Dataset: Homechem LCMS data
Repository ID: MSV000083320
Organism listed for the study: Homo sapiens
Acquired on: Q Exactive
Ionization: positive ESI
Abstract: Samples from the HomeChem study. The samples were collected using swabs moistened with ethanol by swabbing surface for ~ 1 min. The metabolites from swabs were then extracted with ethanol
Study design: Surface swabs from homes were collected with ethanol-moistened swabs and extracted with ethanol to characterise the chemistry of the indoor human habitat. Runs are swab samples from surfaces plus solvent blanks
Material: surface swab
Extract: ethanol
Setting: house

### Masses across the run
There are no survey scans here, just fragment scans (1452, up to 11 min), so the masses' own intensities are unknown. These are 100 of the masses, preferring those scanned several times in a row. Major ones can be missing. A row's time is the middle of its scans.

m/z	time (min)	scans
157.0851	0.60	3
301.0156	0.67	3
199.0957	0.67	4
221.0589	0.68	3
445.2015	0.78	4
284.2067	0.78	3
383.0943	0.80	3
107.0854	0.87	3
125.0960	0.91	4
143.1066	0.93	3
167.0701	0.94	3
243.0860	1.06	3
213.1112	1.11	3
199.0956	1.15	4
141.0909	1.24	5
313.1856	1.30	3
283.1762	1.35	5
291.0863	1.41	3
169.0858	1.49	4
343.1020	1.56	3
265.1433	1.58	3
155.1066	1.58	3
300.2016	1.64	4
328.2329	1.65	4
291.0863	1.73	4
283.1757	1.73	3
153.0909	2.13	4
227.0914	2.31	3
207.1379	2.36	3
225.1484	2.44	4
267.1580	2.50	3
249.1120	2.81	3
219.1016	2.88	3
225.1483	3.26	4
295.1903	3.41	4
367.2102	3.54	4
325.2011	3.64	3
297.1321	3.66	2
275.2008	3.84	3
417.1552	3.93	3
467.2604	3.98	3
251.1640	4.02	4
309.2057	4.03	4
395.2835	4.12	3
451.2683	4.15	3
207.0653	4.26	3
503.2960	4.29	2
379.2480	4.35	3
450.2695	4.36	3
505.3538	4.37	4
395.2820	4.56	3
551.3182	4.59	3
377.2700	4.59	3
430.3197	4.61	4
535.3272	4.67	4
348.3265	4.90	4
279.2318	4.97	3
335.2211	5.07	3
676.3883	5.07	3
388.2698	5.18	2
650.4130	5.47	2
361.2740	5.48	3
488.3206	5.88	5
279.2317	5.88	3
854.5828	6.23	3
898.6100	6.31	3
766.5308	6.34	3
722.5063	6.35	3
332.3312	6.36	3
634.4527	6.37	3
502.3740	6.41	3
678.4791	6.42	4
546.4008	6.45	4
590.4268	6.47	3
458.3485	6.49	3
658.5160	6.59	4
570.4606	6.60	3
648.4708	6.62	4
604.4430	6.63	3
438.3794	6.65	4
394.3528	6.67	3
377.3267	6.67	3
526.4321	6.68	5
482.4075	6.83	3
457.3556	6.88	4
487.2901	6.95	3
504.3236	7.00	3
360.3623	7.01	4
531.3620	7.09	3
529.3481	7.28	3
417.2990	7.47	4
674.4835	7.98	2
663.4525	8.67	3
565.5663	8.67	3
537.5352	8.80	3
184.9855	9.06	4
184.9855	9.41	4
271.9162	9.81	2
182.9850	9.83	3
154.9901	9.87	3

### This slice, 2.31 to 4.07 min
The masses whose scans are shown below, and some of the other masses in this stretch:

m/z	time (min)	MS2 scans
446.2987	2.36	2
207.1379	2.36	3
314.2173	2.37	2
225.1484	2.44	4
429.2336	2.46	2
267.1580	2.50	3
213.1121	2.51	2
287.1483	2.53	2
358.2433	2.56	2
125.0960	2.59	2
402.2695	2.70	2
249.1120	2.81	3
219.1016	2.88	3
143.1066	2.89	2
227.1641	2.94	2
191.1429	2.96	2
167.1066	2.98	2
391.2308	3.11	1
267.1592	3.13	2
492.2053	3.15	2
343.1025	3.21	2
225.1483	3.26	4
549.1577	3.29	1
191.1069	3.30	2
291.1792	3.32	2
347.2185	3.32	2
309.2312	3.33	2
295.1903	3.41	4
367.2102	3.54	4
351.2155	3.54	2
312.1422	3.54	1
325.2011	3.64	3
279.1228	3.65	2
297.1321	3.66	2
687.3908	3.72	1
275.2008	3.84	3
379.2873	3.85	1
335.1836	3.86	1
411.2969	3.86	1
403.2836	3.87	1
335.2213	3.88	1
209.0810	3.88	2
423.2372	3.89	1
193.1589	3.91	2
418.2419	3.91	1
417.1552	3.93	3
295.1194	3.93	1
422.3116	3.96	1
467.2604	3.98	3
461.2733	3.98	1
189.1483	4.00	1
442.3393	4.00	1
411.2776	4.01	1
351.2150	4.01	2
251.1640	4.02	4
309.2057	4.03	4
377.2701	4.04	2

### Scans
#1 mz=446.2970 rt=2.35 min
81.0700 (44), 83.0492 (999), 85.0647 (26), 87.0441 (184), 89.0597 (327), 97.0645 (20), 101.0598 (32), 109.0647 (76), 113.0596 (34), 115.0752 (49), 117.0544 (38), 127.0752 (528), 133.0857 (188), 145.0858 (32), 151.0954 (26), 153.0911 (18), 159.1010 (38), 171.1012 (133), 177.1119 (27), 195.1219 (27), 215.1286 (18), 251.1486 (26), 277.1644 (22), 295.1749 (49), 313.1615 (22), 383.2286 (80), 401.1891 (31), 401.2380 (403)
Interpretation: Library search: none. Formula: undetermined. Mass differences fit C2H7N to 401.2380. Fragments with one fitting formula: 89.0597 C4H9O2+, 87.0441 C4H7O2+, 83.0492 C5H7O+. Often a marker: 89.0597 (polyethylene glycol unit); isomers are possible.

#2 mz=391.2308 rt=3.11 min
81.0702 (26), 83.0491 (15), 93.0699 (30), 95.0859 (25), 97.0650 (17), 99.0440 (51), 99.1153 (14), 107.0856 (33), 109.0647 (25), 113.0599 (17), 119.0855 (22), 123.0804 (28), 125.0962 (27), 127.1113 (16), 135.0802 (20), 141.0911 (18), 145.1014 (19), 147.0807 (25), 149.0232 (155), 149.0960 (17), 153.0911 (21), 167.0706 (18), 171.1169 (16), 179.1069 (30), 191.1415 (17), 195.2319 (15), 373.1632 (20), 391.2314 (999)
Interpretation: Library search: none. Formula candidates: C23H35O3S+ 0.12. Fragments with one fitting formula: 171.1169 C13H15+, 149.0960 C10H13O+, 145.1014 C11H13+, 141.0911 C8H13O2+, 125.0962 C8H13O+, 123.0804 C8H11O+, 119.0855 C9H11+, 113.0599 C6H9O2+, 109.0647 C7H9O+, 107.0856 C8H11+, 99.0440 C5H7O2+, 97.0650 C6H9O+, 95.0859 C7H11+, 93.0699 C7H9+, 83.0491 C5H7O+, 81.0702 C6H9+.

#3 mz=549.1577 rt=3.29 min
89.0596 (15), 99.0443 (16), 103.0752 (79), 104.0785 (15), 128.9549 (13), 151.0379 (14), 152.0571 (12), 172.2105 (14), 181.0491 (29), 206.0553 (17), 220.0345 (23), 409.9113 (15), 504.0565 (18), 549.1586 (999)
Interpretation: Ion formula probably C24H30NaO13+.
Candidates for C24H30O13 [M+Na]+, with the chance of each: COc1cc(C(=O)OCC2OC(Oc3cc(OC)c(OC)c(OC)c3)C(O)C(O)C2O)cc(OC)c1O: 13%; not listed: 87%
Peak formulas, by exact mass: 89.0596: C4H9O2+; 99.0443: C5H7O2+; 103.0752: C5H11O2+; 151.0379: C8H7O3+; 181.0491: C9H9O4+; 206.0553: C9H11NaO4+•; 220.0345: C9H9NaO5+•; 549.1586: C24H30NaO13+ precursor

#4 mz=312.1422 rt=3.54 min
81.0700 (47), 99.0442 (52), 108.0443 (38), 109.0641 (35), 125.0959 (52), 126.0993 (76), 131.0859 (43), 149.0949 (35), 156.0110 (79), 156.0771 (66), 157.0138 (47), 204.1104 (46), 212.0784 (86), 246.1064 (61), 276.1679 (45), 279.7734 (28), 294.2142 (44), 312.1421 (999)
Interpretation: Ion formula C13H23NNaO6+; adduct and structure open. Another ion of the same compound would help confirm this.
Peak formulas, by exact mass: 81.0700: C6H9+; 99.0442: C5H7O2+; 108.0443: C6H6NO+; 109.0641: C7H9O+; 125.0959: C8H13O+; 131.0859: C10H11+; 157.0138: C6H5O5+; 312.1421: C13H23NNaO6+ precursor

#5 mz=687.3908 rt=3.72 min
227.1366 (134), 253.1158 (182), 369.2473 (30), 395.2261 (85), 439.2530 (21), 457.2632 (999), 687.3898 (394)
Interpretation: Ion formula probably C31H55N6O11+. Another ion of the same compound would help confirm this.
Peak formulas, by exact mass: 227.1366: C9H17N5O2+•; 687.3898: C31H55N6O11+ precursor

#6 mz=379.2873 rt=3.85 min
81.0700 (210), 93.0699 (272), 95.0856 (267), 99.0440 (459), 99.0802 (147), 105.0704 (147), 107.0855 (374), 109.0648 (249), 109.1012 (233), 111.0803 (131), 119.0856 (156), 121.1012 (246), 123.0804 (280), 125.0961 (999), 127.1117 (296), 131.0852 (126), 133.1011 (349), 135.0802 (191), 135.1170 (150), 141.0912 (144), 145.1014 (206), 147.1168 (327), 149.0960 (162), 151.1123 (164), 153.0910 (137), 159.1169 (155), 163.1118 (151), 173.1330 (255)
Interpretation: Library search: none. Formula candidates: C20H43O4S+ 0.86. If right, neutral C20H42O4S, [M+H]+. Assuming C20H43O4S+: fragment formulas: 173.1330 C13H17+, 163.1118 C11H15O+, 159.1169 C12H15+, 153.0910 C9H13O2+, 151.1123 C10H15O+, 149.0960 C10H13O+, 147.1168 C11H15+, 145.1014 C11H13+, 141.0912 C8H13O2+, 135.1170 C10H15+, 135.0802 C9H11O+, 133.1011 C10H13+, 131.0852 C10H11+, 127.1117 C8H15O+, 125.0961 C8H13O+, 123.0804 C8H11O+, 121.1012 C9H13+, 119.0856 C9H11+, 111.0803 C7H11O+, 109.1012 C8H13+, 109.0648 C7H9O+, 107.0855 C8H11+, 105.0704 C8H9+, 99.0802 C6H11O+, 99.0440 C5H7O2+, 95.0856 C7H11+, 93.0699 C7H9+, 81.0700 C6H9+.

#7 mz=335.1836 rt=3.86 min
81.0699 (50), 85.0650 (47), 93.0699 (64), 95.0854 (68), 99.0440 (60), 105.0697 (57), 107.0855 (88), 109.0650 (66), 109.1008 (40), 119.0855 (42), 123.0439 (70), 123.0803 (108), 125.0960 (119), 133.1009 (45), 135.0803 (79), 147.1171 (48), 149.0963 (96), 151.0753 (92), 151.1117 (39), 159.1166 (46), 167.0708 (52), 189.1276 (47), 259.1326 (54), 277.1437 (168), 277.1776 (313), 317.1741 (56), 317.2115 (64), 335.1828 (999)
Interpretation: Ion formula probably C17H28NaO5+. This scan alone may not settle the call.
Peak formulas, by exact mass: 81.0699: C6H9+; 85.0650: C5H9O+; 93.0699: C7H9+; 95.0854: C7H11+; 99.0440: C5H7O2+; 105.0697: C8H9+; 107.0855: C8H11+; 109.0650: C7H9O+; 109.1008: C8H13+; 119.0855: C9H11+; 123.0439: C7H7O2+; 123.0803: C8H11O+; 125.0960: C8H13O+; 133.1009: C10H13+; 135.0803: C9H11O+; 147.1171: C11H15+; 149.0963: C10H13O+; 151.0753: C9H11O2+; 151.1117: C10H15O+; 159.1166: C12H15+; 167.0708: C9H11O3+; 189.1276: C13H17O+; 277.1776: C15H26NaO3+ loss of C2H2O2; 335.1828: C17H28NaO5+ precursor

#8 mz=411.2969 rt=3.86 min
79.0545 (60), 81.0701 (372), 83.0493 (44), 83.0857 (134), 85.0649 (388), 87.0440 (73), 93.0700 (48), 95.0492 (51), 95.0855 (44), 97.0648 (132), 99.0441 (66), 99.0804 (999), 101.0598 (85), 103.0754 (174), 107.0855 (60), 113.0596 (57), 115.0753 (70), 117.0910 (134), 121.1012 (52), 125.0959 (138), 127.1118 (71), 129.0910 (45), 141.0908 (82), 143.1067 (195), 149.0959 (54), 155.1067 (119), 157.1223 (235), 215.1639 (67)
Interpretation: Ion formula probably C20H43O8+. This scan alone may not settle the call.
Peak formulas, by exact mass: 79.0545: C6H7+; 81.0701: C6H9+; 83.0493: C5H7O+; 83.0857: C6H11+; 85.0649: C5H9O+; 87.0440: C4H7O2+; 93.0700: C7H9+; 95.0492: C6H7O+; 95.0855: C7H11+; 97.0648: C6H9O+; 99.0441: C5H7O2+; 99.0804: C6H11O+; 101.0598: C5H9O2+; 103.0754: C5H11O2+; 107.0855: C8H11+; 113.0596: C6H9O2+; 115.0753: C6H11O2+; 117.0910: C6H13O2+; 121.1012: C9H13+; 125.0959: C8H13O+; 127.1118: C8H15O+; 129.0910: C7H13O2+; 141.0908: C8H13O2+; 143.1067: C8H15O2+; 149.0959: C10H13O+; 155.1067: C9H15O2+; 157.1223: C9H17O2+; 215.1639: C12H23O3+

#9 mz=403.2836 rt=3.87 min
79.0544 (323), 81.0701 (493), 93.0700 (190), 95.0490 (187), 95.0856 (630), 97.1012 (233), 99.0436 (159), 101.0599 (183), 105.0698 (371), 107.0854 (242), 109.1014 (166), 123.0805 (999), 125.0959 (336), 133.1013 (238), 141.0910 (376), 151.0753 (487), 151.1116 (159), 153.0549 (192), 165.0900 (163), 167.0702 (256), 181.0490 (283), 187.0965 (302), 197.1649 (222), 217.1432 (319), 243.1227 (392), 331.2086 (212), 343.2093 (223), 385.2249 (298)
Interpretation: Ion formula probably C25H39O4+.
Peak formulas, by exact mass: 79.0544: C6H7+; 81.0701: C6H9+; 93.0700: C7H9+; 95.0490: C6H7O+; 95.0856: C7H11+; 97.1012: C7H13+; 99.0436: C5H7O2+; 101.0599: C5H9O2+; 105.0698: C8H9+; 107.0854: C8H11+; 109.1014: C8H13+; 123.0805: C8H11O+; 125.0959: C8H13O+; 133.1013: C10H13+; 141.0910: C8H13O2+; 151.0753: C9H11O2+; 151.1116: C10H15O+; 153.0549: C8H9O3+; 167.0702: C9H11O3+; 181.0490: C9H9O4+; 187.0965: C9H15O4+; 217.1432: C11H21O4+

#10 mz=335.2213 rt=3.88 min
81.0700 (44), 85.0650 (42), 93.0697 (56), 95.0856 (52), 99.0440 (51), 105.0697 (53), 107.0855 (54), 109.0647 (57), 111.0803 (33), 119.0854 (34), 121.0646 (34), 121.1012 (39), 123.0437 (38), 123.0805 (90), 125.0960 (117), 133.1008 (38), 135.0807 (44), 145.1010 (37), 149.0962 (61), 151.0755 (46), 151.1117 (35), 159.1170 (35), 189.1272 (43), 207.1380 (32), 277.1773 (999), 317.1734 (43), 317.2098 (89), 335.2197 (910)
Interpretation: Ion formula C20H31O4+; adduct and structure open. This scan alone may not settle the call.

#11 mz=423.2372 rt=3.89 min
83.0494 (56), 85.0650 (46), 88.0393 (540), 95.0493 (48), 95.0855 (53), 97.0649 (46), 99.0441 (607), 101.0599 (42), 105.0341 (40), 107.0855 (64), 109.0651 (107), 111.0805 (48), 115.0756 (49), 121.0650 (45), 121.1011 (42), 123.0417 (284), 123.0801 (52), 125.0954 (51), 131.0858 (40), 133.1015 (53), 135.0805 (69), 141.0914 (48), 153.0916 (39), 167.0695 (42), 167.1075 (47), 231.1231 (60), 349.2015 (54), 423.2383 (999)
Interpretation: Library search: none. Formula: undetermined. Fragments with one fitting formula: 167.1075 C10H15O2+, 153.0916 C9H13O2+, 141.0914 C8H13O2+, 135.0805 C9H11O+, 133.1015 C10H13+, 131.0858 C10H11+, 121.1011 C9H13+, 121.0650 C8H9O+, 115.0756 C6H11O2+, 111.0805 C7H11O+, 109.0651 C7H9O+, 107.0855 C8H11+, 101.0599 C5H9O2+, 99.0441 C5H7O2+, 97.0649 C6H9O+, 95.0855 C7H11+, 95.0493 C6H7O+, 88.0393 C3H6NO2+, 85.0650 C5H9O+, 83.0494 C5H7O+.

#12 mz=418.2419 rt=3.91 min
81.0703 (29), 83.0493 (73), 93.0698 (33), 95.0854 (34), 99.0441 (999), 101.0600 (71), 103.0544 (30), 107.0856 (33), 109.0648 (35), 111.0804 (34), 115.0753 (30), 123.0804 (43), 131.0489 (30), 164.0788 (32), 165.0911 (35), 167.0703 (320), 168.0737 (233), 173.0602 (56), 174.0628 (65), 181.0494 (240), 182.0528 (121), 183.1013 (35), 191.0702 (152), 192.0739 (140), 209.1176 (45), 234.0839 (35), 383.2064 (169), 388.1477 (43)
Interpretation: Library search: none. Formula: undetermined. Mass differences fit H2O + NH3 to 383.2064. Fragments with one fitting formula: 101.0600 C5H9O2+, 99.0441 C5H7O2+, 83.0493 C5H7O+.

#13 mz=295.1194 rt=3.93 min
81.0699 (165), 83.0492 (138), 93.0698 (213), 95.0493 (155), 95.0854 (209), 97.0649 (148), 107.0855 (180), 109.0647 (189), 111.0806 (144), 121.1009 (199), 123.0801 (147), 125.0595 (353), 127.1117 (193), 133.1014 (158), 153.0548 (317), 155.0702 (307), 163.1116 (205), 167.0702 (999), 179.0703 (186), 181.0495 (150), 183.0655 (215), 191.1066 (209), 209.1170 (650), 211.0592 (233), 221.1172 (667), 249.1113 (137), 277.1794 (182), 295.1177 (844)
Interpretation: Ion formula probably C15H19O6+.
Candidates for C15H18O6 [M+H]+, with the chance of each: Tutin, C=C(C)C1C2OC(=O)C1C1(O)C3OC3C3(CO3)C1(C)C2O: 12%; Corianin, C=C(C)C1C2OC(=O)C1C1(O)C3OC3C3(O)COC2C31C: 4%; not listed: 84%
Peak formulas, by exact mass: 81.0699: C6H9+; 83.0492: C5H7O+; 93.0698: C7H9+; 95.0493: C6H7O+; 95.0854: C7H11+; 97.0649: C6H9O+; 107.0855: C8H11+; 109.0647: C7H9O+; 111.0806: C7H11O+; 121.1009: C9H13+; 123.0801: C8H11O+; 125.0595: C7H9O2+; 127.1117: C8H15O+; 133.1014: C10H13+; 153.0548: C8H9O3+; 155.0702: C8H11O3+; 163.1116: C11H15O+; 167.0702: C9H11O3+; 179.0703: C10H11O3+; 181.0495: C9H9O4+; 183.0655: C9H11O4+; 191.1066: C12H15O2+; 209.1170: C12H17O3+ loss of C3H2O3; 211.0592: C10H11O5+ loss of C5H8O; 221.1172: C13H17O3+ loss of C2H2O3; 249.1113: C14H17O4+ loss of CH2O2; 295.1177: C15H19O6+ precursor

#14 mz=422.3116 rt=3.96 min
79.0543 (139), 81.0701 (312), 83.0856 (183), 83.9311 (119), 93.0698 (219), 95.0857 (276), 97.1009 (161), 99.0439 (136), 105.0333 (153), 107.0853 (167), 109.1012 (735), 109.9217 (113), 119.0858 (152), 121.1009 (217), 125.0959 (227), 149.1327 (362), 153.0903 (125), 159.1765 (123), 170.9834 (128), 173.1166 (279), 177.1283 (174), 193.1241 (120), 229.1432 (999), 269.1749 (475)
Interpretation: Likely formula C21H40O7 ([M+NH4]+, ion C21H44NO7+). Likely class: Fatty Acyls.
Peak formulas, by exact mass: 79.0543: C6H7+; 81.0701: C6H9+; 83.0856: C6H11+; 93.0698: C7H9+; 95.0857: C7H11+; 97.1009: C7H13+; 99.0439: C5H7O2+; 105.0333: C7H5O+; 107.0853: C8H11+; 109.1012: C8H13+; 119.0858: C9H11+; 121.1009: C9H13+; 125.0959: C8H13O+; 149.1327: C11H17+; 153.0903: C9H13O2+; 173.1166: C9H17O3+; 177.1283: C12H17O+; 229.1432: C12H21O4+

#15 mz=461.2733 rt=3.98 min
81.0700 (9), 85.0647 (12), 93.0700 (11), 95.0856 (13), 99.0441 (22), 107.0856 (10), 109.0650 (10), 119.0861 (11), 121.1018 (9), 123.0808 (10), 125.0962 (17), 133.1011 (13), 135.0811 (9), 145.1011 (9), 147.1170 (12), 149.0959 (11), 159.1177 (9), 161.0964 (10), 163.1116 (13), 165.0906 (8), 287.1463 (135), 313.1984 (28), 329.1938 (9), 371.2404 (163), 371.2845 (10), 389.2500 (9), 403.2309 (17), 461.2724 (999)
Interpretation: Ion formula probably C21H42NaO9+. Another ion of the same compound would help confirm this.
Peak formulas, by exact mass: 81.0700: C6H9+; 85.0647: C5H9O+; 93.0700: C7H9+; 95.0856: C7H11+; 99.0441: C5H7O2+; 107.0856: C8H11+; 109.0650: C7H9O+; 119.0861: C9H11+; 121.1018: C9H13+; 123.0808: C8H11O+; 125.0962: C8H13O+; 133.1011: C10H13+; 135.0811: C9H11O+; 145.1011: C11H13+; 147.1170: C11H15+; 149.0959: C10H13O+; 159.1177: C12H15+; 161.0964: C11H13O+; 163.1116: C11H15O+; 165.0906: C10H13O2+; 287.1463: C12H24NaO6+; 313.1984: C15H30NaO5+; 329.1938: C15H30NaO6+; 371.2404: C18H36NaO6+ loss of C3H6O3; 389.2500: C18H38NaO7+ loss of C3H4O2; 461.2724: C21H42NaO9+ precursor

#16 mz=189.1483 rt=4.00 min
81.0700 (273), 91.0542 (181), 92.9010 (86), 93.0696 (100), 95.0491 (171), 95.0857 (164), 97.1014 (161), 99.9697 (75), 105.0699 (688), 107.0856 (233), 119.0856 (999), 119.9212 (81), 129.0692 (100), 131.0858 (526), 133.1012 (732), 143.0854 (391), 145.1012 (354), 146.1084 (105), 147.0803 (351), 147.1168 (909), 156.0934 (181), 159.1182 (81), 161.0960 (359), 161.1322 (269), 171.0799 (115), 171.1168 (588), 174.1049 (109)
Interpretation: Likely formula C10H20O3 ([M+H]+, ion C10H21O3+).

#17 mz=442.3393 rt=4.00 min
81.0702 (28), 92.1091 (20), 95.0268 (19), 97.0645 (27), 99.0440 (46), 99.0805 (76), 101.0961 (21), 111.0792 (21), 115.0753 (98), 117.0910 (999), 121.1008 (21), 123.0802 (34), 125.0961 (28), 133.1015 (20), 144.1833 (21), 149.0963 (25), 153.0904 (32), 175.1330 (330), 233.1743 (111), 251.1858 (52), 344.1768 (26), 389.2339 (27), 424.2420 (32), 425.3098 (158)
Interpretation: [M+NH4]+ of C21H44O8, probably PPG (7), CC(O)COC(C)COC(C)COC(C)COC(C)COC(C)COC(C)CO. Likely class: Organooxygen compounds.
Candidates for C21H44O8 [M+NH4]+, with the chance of each: PPG (7), CC(O)COC(C)COC(C)COC(C)COC(C)COC(C)COC(C)CO: 75%; CC(O)COCC(C)OCC(C)OCC(C)OCC(C)OCC(C)OCC(C)O: 4%; not listed: 21%
Peak formulas, by exact mass: 99.0440: C5H7O2+; 99.0805: C6H11O+; 115.0753: C6H11O2+; 117.0910: C6H13O2+; 175.1330: C9H19O3+; 233.1743: C12H25O4+; 251.1858: C12H27O5+; 425.3098: C21H45O8+ loss of NH3

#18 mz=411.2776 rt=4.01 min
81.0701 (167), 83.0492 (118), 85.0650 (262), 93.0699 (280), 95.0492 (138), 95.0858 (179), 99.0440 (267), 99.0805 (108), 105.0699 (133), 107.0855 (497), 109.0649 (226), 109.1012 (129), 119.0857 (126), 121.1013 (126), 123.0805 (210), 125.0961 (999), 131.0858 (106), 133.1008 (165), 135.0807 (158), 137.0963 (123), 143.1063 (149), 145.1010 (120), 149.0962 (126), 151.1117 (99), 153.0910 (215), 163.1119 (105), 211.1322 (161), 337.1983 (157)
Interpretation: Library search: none. Formula candidates: C20H43O6S+ 0.25. Fragments with one fitting formula: 163.1119 C11H15O+, 151.1117 C10H15O+, 149.0962 C10H13O+, 145.1010 C11H13+, 137.0963 C9H13O+, 135.0807 C9H11O+, 133.1008 C10H13+, 131.0858 C10H11+, 125.0961 C8H13O+, 123.0805 C8H11O+, 121.1013 C9H13+, 119.0857 C9H11+, 109.1012 C8H13+, 109.0649 C7H9O+, 107.0855 C8H11+, 105.0699 C8H9+, 99.0805 C6H11O+, 99.0440 C5H7O2+, 95.0858 C7H11+, 95.0492 C6H7O+, 93.0699 C7H9+, 85.0650 C5H9O+, 83.0492 C5H7O+, 81.0701 C6H9+.

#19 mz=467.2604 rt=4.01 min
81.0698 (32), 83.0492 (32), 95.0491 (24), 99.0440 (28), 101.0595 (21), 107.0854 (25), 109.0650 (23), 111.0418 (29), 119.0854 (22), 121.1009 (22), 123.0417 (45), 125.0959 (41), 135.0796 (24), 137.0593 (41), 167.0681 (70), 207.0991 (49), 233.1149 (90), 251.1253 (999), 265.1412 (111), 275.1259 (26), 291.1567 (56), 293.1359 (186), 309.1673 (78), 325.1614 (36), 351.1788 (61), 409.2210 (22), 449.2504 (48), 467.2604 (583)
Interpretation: Ion formula probably C23H40NaO8+. This scan alone may not settle the call.
Peak formulas, by exact mass: 123.0417: C5H8NaO2+; 125.0959: C8H13O+; 137.0593: C8H9O2+; 167.0681: C7H12NaO3+; 207.0991: C10H16NaO3+; 233.1149: C12H18NaO3+; 251.1253: C12H20NaO4+; 265.1412: C13H22NaO4+; 291.1567: C15H24NaO4+; 293.1359: C14H22NaO5+; 309.1673: C15H26NaO5+; 351.1788: C17H28NaO6+; 449.2504: C23H38NaO7+ loss of H2O; 467.2604: C23H40NaO8+ precursor

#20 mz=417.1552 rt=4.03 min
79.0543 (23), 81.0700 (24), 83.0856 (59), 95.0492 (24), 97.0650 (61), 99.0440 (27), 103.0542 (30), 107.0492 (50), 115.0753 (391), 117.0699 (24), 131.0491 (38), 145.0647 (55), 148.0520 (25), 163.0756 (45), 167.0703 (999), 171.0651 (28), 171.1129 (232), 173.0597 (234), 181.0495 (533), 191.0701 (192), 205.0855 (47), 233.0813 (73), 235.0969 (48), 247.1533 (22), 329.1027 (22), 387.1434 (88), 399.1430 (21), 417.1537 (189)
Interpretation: Ion formula probably C22H25O8+.
Candidates for C22H26O9 [M+H-H2O]+, with the chance of each: Ciwujiatone, COc1cc(C(=O)C2COC(c3cc(OC)c(O)c(OC)c3)C2CO)cc(OC)c1O: 20%; not listed: 80%
Peak formulas, by exact mass: 83.0856: C6H11+; 97.0650: C6H9O+; 107.0492: C7H7O+; 115.0753: C6H11O2+; 145.0647: C10H9O+; 163.0756: C10H11O2+; 167.0703: C9H11O3+; 173.0597: C11H9O2+; 181.0495: C9H9O4+; 191.0701: C11H11O3+; 205.0855: C12H13O3+; 233.0813: C13H13O4+; 235.0969: C13H15O4+; 387.1434: C21H23O7+ loss of CH2O; 417.1537: C22H25O8+ precursor

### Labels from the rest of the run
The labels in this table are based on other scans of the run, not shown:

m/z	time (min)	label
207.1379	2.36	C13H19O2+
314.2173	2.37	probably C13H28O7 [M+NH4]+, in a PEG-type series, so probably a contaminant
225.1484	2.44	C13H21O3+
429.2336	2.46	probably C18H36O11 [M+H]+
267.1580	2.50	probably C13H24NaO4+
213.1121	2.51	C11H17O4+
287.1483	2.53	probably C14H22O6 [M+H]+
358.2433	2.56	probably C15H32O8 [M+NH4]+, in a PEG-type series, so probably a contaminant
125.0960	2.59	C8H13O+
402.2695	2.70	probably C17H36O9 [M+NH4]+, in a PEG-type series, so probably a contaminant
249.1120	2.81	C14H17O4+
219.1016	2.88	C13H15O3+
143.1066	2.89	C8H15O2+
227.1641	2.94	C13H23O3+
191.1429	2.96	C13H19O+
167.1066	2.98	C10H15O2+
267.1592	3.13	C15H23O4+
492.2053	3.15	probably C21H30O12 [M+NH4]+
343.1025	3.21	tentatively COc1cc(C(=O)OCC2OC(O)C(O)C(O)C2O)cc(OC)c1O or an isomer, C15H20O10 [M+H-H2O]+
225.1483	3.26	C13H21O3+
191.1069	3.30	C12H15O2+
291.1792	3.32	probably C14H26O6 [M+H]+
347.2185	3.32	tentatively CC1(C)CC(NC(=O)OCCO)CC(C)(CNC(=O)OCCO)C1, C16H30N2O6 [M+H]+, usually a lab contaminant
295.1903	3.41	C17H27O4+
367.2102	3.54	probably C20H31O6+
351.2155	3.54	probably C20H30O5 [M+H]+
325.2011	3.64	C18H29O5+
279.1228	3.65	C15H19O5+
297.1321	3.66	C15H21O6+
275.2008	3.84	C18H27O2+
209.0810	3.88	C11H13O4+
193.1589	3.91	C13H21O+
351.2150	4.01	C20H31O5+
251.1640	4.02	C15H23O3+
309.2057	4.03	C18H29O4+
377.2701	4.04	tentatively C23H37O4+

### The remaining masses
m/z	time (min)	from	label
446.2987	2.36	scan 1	not assigned
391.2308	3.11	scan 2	not assigned
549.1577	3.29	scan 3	tentatively C24H30NaO13+
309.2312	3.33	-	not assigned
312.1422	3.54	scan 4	probably C13H23NNaO6+
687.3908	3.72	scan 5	tentatively C31H55N6O11+
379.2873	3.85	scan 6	not assigned
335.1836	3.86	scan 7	tentatively C17H28NaO5+
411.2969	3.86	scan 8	tentatively C20H43O8+
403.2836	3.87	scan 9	tentatively C25H39O4+
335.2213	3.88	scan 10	probably C20H31O4+
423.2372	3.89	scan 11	not assigned
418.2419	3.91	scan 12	not assigned
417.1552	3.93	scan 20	tentatively C22H25O8+
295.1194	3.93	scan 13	tentatively C15H19O6+
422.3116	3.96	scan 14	probably C21H40O7 [M+NH4]+
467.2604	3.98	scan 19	tentatively C23H40NaO8+
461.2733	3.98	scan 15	tentatively C21H42NaO9+
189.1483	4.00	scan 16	probably C10H20O3 [M+H]+
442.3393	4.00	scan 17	likely PPG (7), C21H44O8 [M+NH4]+, usually a lab contaminant
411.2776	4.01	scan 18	not assigned